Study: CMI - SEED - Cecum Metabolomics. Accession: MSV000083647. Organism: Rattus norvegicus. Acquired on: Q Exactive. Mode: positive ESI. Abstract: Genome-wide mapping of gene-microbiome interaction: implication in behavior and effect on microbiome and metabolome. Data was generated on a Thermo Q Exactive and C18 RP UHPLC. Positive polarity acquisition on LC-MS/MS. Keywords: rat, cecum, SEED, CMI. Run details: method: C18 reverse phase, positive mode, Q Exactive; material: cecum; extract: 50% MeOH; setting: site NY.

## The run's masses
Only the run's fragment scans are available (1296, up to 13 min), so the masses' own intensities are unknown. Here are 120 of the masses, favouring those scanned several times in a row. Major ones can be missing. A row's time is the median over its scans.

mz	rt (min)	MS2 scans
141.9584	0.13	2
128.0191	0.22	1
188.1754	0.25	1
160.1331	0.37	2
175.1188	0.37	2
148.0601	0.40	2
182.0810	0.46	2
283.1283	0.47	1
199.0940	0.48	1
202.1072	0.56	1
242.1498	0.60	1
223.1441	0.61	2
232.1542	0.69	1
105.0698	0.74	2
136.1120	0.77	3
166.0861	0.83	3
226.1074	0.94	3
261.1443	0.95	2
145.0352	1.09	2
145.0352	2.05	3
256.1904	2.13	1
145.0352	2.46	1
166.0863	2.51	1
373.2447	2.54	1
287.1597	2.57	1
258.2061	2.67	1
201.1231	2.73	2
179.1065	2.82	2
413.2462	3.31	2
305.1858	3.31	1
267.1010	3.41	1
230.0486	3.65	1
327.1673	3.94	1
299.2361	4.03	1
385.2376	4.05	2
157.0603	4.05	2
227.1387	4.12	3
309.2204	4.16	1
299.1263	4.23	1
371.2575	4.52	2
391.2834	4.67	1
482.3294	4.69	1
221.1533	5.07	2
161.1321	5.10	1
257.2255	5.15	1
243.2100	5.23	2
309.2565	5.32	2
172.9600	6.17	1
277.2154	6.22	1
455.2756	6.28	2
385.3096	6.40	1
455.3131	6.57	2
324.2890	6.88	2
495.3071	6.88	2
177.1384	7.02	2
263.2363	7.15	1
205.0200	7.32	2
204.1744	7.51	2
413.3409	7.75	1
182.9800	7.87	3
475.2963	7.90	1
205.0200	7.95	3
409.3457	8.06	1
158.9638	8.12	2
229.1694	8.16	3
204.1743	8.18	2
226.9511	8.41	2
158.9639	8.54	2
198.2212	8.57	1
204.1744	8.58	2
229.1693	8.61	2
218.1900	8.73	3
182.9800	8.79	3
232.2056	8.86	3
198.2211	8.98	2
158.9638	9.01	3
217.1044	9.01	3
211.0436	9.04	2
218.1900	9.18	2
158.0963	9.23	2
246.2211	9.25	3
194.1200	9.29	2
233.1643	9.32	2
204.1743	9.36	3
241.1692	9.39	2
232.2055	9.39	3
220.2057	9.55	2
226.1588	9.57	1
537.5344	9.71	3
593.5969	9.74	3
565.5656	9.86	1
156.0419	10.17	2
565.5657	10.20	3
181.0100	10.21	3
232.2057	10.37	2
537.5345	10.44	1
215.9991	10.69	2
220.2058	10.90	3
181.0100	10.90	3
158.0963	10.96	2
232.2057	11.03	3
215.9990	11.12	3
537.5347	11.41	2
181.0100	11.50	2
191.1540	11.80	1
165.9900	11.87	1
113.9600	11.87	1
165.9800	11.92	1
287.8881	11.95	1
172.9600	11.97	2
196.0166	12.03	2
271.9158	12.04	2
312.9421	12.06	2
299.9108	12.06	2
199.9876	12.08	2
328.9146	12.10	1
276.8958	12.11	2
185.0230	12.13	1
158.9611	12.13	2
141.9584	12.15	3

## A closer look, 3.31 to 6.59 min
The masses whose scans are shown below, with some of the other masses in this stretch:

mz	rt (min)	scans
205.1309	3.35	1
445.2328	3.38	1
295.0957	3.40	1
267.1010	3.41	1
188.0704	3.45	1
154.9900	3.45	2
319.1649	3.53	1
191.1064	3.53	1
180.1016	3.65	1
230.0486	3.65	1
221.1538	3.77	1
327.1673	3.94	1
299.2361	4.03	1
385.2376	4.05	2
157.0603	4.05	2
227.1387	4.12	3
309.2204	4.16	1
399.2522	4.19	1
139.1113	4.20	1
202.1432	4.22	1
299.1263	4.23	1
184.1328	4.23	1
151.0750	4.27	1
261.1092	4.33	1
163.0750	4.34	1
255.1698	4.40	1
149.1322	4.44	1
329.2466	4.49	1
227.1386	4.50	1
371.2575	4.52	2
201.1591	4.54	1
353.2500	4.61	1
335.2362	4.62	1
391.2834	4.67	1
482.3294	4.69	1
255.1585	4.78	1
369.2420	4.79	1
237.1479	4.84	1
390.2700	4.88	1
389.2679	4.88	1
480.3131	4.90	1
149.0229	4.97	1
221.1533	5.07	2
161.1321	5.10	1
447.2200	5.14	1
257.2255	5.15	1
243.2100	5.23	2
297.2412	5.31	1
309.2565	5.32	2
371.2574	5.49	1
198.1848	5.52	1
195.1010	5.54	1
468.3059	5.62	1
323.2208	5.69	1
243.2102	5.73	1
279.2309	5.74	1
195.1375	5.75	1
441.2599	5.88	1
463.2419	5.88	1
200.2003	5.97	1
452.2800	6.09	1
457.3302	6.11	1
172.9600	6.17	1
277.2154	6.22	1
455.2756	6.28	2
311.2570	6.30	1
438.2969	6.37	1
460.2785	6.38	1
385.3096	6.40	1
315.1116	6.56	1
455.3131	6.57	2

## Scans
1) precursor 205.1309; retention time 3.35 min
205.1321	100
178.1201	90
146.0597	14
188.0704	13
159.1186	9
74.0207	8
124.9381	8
Mass differences fit HCN to 178.1201. Ion formula probably C10H18N2NaO+. Confidence 0.58.

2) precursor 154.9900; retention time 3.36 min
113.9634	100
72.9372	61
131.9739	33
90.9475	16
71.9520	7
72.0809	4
Likely inorganic or metal-containing ion. Confidence 0.80.

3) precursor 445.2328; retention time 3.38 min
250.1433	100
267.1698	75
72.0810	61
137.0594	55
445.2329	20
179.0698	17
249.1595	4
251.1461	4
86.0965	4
Assigned product ions: 267.1698 C14H23N2O3+, 250.1433 C14H20NO3+, 72.0810 C4H10N+. Tentatively JBIR-94, COc1cc(CCC(=O)NCCCCNC(=O)CCc2ccc(O)c(OC)c2)ccc1O (C24H32N2O6, [M+H]+). Confidence 0.70. Class: Phenols.
Structure candidates for C24H32N2O6 [M+H]+, most likely first:
0.70 JBIR-94, COc1cc(CCC(=O)NCCCCNC(=O)CCc2ccc(O)c(OC)c2)ccc1O
0.30 other

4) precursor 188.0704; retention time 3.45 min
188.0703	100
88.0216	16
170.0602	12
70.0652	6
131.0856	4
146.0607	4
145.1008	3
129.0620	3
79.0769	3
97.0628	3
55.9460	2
Mass differences fit H2O to 170.0602, C2H2O to 146.0607. Ion formula probably C11H10NO2+.

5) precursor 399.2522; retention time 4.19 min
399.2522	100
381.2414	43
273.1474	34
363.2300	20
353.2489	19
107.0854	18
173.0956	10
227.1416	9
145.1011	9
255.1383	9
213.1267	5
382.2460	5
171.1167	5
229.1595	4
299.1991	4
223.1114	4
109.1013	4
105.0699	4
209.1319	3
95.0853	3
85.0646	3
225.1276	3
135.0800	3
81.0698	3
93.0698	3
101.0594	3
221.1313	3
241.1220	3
The ion is C25H35O4+. Confidence 1.00.

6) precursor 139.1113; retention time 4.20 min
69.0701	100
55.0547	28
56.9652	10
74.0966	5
The ion is C9H15O+. Confidence 0.99.

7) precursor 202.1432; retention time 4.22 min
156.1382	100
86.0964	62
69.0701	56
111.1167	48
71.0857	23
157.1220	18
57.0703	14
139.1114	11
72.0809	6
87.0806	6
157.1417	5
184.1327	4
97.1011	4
Fragments: 157.1220 C9H17O2+, 156.1382 C9H18NO+, 111.1167 C8H15+, 86.0964 C5H12N+, 71.0857 C5H11+, 69.0701 C5H9+. Ion C10H20NO3+, likely [M+H]+ of C10H19NO3; structure open. Confidence 0.99.

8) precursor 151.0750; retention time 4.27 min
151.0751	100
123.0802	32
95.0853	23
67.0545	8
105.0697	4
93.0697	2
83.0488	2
Ion C9H11O2+, likely [M+H]+ of C9H10O2; structure open. Confidence 0.72.
Structure candidates for C9H10O2 [M+H]+, most likely first:
0.12 2-Ethyl-4-(2-furanyl)-2-propenal, CCC(C=O)=Cc1ccco1
0.06 2-methyl-3-(3-methylfuran-2-yl)prop-2-enal, CC(C=O)=Cc1occc1C
0.82 other

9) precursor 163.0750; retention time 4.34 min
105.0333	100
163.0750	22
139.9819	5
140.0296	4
The ion is C10H11O2+. Confidence 0.94.
Structure candidates, most likely first:
0.04 3-hydroxypropyl benzoate, O=C(OCCCO)c1ccccc1 as [M+H-H2O]+
0.04 Benzoylacetone, CC(=O)CC(=O)c1ccccc1 as [M+H]+
0.04 Allyl benzoate, C=CCOC(=O)c1ccccc1 as [M+H]+
0.88 other

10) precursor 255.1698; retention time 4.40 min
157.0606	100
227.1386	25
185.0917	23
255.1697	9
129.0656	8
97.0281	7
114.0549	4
Peaks explained: 227.1386 C11H19N2O3+, 185.0917 C8H13N2O3+, 157.0606 C6H9N2O3+, 129.0656 C5H9N2O2+, 114.0549 C5H8NO2+, 97.0281 C5H5O2+. Ion C13H23N2O3+, likely [M+H]+ of C13H22N2O3; structure open. Confidence 0.97.
Structure candidates for C13H22N2O3 [M+H]+, most likely first:
0.13 1,5-diethyl-5-pentan-2-yl-1,3-diazinane-2,4,6-trione, CCCC(C)C1(CC)C(=O)NC(=O)N(CC)C1=O
0.04 5,5-diethyl-1-pentan-3-yl-1,3-diazinane-2,4,6-trione, CCC(CC)N1C(=O)NC(=O)C(CC)(CC)C1=O
0.83 other

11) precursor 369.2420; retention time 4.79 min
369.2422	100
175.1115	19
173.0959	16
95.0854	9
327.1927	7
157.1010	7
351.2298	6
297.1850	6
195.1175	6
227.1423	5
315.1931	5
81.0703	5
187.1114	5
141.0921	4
Peaks explained: 175.1115 C12H15O+, 173.0959 C12H13O+. Ion formula probably C24H33O3+. Confidence 0.76.

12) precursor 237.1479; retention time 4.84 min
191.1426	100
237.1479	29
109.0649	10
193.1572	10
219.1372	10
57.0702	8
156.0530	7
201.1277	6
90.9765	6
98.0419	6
Fragment formulas: 219.1372 C14H19O2+, 191.1426 C13H19O+, 109.0649 C7H9O+. Ion C14H21O3+, likely [M+H]+ of C14H20O3; structure open. Confidence 0.93.

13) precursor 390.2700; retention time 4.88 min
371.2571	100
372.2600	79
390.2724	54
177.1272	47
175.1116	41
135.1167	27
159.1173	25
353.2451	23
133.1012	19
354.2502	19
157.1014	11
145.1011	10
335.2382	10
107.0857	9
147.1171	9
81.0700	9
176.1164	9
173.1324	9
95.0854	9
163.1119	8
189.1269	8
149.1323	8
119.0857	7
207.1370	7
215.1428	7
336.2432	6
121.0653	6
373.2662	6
Mass differences fit H2O to 372.2600, 2 H2O to 354.2502. Ion C24H37O4+, likely [M+H]+ of C24H36O4; structure open. What was isolated is the M+1 isotope of that ion. Confidence 0.80.

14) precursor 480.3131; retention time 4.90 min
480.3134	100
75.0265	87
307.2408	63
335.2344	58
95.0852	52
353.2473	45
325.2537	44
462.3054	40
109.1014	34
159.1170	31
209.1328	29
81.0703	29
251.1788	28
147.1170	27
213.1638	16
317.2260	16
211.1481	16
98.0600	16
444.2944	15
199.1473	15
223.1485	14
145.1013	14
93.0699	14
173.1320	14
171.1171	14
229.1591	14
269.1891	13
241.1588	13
Ion C27H46NO4S+, likely [M+H]+ of C27H45NO4S; structure open. Confidence 0.95.
Structure candidates for C27H45NO4S [M+H]+, most likely first:
0.11 CSCCNC(=O)C=CC(C)C1CCC2C3C(O)C(O)C4CC(O)CCC4(C)C3CCC12C (in silico)
0.04 CSCCNC(=O)CC=C(C)C1CCC2C3C(O)CC4CC(O)CCC4(C)C3CC(O)C12C (in silico)
0.85 other

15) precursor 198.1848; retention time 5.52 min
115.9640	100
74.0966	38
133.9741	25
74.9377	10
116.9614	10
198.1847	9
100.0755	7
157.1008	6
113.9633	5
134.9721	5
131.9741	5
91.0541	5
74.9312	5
Ion formula probably C12H24NO+. This spectrum alone may not be enough to confirm it. Much of the strong signal is not assigned to this ion.

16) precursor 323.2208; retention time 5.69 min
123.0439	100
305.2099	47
Ion C19H31O4+, likely [M+H]+ of C19H30O4; structure open. Confidence 0.95.
Structure candidates for C19H30O4 [M+H]+, most likely first:
0.17 O=C(O)CCCCCCCCCCCCc1cc(O)cc(O)c1 (in silico)
0.83 other

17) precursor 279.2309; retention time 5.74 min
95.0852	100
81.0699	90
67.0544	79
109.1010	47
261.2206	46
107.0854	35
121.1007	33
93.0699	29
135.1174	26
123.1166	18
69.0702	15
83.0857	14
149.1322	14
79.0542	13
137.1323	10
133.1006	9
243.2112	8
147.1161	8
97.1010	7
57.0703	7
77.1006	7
[M+H]+ of FA 18:3, C18H30O2; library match, given at the level the spectrum supports.

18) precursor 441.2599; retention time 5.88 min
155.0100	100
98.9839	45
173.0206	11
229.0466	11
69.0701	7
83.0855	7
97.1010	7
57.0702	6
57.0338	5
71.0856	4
Assigned ions: 155.0100 C3H8O5P+, 98.9839 H4O4P+. Tentatively the lipid LPG O-14:1 (C20H41O8P, [M+H]+). Confidence 0.64.

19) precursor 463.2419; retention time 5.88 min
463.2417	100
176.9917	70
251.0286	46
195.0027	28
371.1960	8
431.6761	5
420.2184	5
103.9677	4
Comes out with scan 18, and together they fit one molecule, C20H41O8P, as [M+H]+ there and [M+Na]+ here. Tentatively the lipid LPG O-14:1 (C20H41O8P, [M+Na]+). Confidence 0.61.

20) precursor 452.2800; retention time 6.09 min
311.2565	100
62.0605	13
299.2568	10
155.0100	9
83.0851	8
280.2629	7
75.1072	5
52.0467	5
Fragments with one fitting formula: 83.0851 C6H11+, 62.0605 C2H8NO+. Formula candidates: C28H38NO4+, score 0.26; C25H42NO4S+, score 0.09.

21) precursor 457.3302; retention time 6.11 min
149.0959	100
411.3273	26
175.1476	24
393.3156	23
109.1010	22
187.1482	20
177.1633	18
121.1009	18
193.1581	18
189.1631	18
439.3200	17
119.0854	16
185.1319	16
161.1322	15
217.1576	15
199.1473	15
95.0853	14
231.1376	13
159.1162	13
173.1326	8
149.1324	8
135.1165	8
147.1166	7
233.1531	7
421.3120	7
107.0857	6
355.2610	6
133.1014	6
Assigned ions: 393.3156 C28H41O+, 175.1476 C13H19+, 149.0959 C10H13O+. Ion C29H45O4+, likely [M+H]+ of C29H44O4; structure open. Confidence 0.86.
Structure candidates for C29H44O4 [M+H]+, most likely first:
0.11 30-Norhederagenin, C=C1CCC2(C(=O)O)CCC3(C)C(=CCC4C5(C)CCC(O)C(C)(CO)C5CCC43C)C2C1
0.04 CC(C)=CCCC1=C2C(CC3(C)C2CC(O)C2C4(C)CCC(O)C(C)C4CCC23C)OC1=O
0.85 other

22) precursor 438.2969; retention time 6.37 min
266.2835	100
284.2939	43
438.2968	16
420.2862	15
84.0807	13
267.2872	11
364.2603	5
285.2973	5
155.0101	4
LPE O-16:1, C21H44NO6P, [M+H]+ (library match). Double-bond position and branching are not determined.

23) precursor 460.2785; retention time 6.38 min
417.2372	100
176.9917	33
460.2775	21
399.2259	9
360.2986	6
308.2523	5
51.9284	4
Appears at about the same time as scan 22, and together they fit one molecule, C21H44NO6P, as [M+H]+ there and [M+Na]+ here. Assigned product ions: 417.2372 C19H39NaO6P+, 399.2259 C19H37NaO5P+, 176.9917 C3H7NaO5P+. Tentatively the lipid LPE O-16:1 (C21H44NO6P, [M+Na]+). Confidence 0.53.

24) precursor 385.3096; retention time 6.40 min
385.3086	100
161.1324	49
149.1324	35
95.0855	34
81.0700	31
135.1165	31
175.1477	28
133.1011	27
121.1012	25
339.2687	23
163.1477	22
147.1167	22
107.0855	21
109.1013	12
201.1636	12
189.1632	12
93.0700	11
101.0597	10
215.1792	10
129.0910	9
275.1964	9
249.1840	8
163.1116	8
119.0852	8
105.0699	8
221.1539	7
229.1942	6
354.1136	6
Assigned ions: 161.1324 C12H17+, 149.1324 C11H17+. The ion is C26H41O2+. Confidence 1.00.

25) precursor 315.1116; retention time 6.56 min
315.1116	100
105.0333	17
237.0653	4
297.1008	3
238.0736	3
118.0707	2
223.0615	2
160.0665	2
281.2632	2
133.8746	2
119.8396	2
Fragment formulas: 237.0653 C14H9N2O2+, 105.0333 C7H5O+. Ion C20H15N2O2+, likely [M+H]+ of C20H14N2O2; structure open. Confidence 0.95.
Structure candidates for C20H14N2O2 [M+H]+, most likely first:
0.48 1-amino-4-anilinoanthracene-9,10-dione, Nc1ccc(Nc2ccccc2)c2c1C(=O)c1ccccc1C2=O
0.52 other

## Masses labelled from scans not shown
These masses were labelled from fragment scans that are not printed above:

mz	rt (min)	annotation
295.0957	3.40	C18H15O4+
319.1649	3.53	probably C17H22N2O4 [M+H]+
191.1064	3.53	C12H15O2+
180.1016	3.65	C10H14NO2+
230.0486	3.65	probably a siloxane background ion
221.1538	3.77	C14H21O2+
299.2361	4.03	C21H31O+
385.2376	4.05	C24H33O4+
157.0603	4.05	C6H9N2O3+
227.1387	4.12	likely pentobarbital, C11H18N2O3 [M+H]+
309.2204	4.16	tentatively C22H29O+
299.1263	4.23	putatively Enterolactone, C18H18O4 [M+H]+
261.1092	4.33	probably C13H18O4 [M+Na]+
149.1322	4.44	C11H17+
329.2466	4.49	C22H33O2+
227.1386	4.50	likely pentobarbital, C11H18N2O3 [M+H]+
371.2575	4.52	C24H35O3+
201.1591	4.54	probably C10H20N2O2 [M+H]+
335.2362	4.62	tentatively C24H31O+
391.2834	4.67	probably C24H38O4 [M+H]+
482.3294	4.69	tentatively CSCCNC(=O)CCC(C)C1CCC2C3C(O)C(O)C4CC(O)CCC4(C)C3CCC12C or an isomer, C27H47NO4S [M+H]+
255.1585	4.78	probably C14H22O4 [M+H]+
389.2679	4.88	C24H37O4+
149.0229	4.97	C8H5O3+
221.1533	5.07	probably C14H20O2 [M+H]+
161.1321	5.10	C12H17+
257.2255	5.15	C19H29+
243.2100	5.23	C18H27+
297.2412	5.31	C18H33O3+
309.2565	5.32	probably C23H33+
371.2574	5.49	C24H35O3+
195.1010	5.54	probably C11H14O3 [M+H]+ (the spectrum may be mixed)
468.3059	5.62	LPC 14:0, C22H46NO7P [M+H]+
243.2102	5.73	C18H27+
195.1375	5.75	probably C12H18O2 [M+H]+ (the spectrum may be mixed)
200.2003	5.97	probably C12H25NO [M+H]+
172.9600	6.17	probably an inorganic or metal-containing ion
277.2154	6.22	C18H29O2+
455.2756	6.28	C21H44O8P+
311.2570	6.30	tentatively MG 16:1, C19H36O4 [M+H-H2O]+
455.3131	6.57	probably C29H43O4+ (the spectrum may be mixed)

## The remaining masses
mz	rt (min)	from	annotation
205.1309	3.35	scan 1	tentatively C10H18N2NaO+
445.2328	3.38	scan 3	tentatively JBIR-94, C24H32N2O6 [M+H]+
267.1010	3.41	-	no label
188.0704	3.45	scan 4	tentatively C11H10NO2+
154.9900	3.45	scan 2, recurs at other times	probably an inorganic or metal-containing ion (perhaps background, or a peak's tail)
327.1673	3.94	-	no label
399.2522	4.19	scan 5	C25H35O4+
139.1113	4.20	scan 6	C9H15O+
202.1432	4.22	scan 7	probably C10H19NO3 [M+H]+
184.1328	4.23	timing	probably [M+H-H2O]+ of the molecule that gives 202.1432 (C10H19NO3)
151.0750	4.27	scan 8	probably C9H10O2 [M+H]+
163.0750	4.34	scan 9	C10H11O2+
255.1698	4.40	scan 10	probably C13H22N2O3 [M+H]+
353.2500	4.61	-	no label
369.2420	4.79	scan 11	tentatively C24H33O3+
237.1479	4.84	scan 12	probably C14H20O3 [M+H]+
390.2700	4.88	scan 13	perhaps an isotope peak of C24H37O4+
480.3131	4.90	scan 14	probably C27H45NO4S [M+H]+
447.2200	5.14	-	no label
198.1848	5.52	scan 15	tentatively C12H24NO+ (the spectrum may be mixed)
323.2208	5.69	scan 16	probably C19H30O4 [M+H]+
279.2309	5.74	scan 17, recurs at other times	putatively FA 18:3, C18H30O2 [M+H]+ (perhaps background, or a peak's tail)
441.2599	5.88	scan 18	tentatively LPG O-14:1, C20H41O8P [M+H]+
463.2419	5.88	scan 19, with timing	probably [M+Na]+ of the molecule that gives 441.2599 (tentatively LPG O-14:1)
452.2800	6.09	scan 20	no label
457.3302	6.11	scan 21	probably C29H44O4 [M+H]+
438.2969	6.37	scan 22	putatively LPE O-16:1, C21H44NO6P [M+H]+
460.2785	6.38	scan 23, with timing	probably [M+Na]+ of the molecule that gives 438.2969 (putatively LPE O-16:1)
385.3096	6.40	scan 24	C26H41O2+
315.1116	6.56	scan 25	probably C20H14N2O2 [M+H]+

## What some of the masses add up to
- At 4.22 min, 2 masses probably come from one molecule, C10H19NO3: 202.1432 [M+H]+ and 184.1328 [M+H-H2O]+.
- At 5.88 min, 2 masses probably come from one molecule, tentatively LPG O-14:1 (C20H41O8P): 441.2599 [M+H]+ and 463.2419 [M+Na]+.
- At 6.37 min, 2 masses probably come from one molecule, putatively LPE O-16:1 (C21H44NO6P): 438.2969 [M+H]+ and 460.2785 [M+Na]+.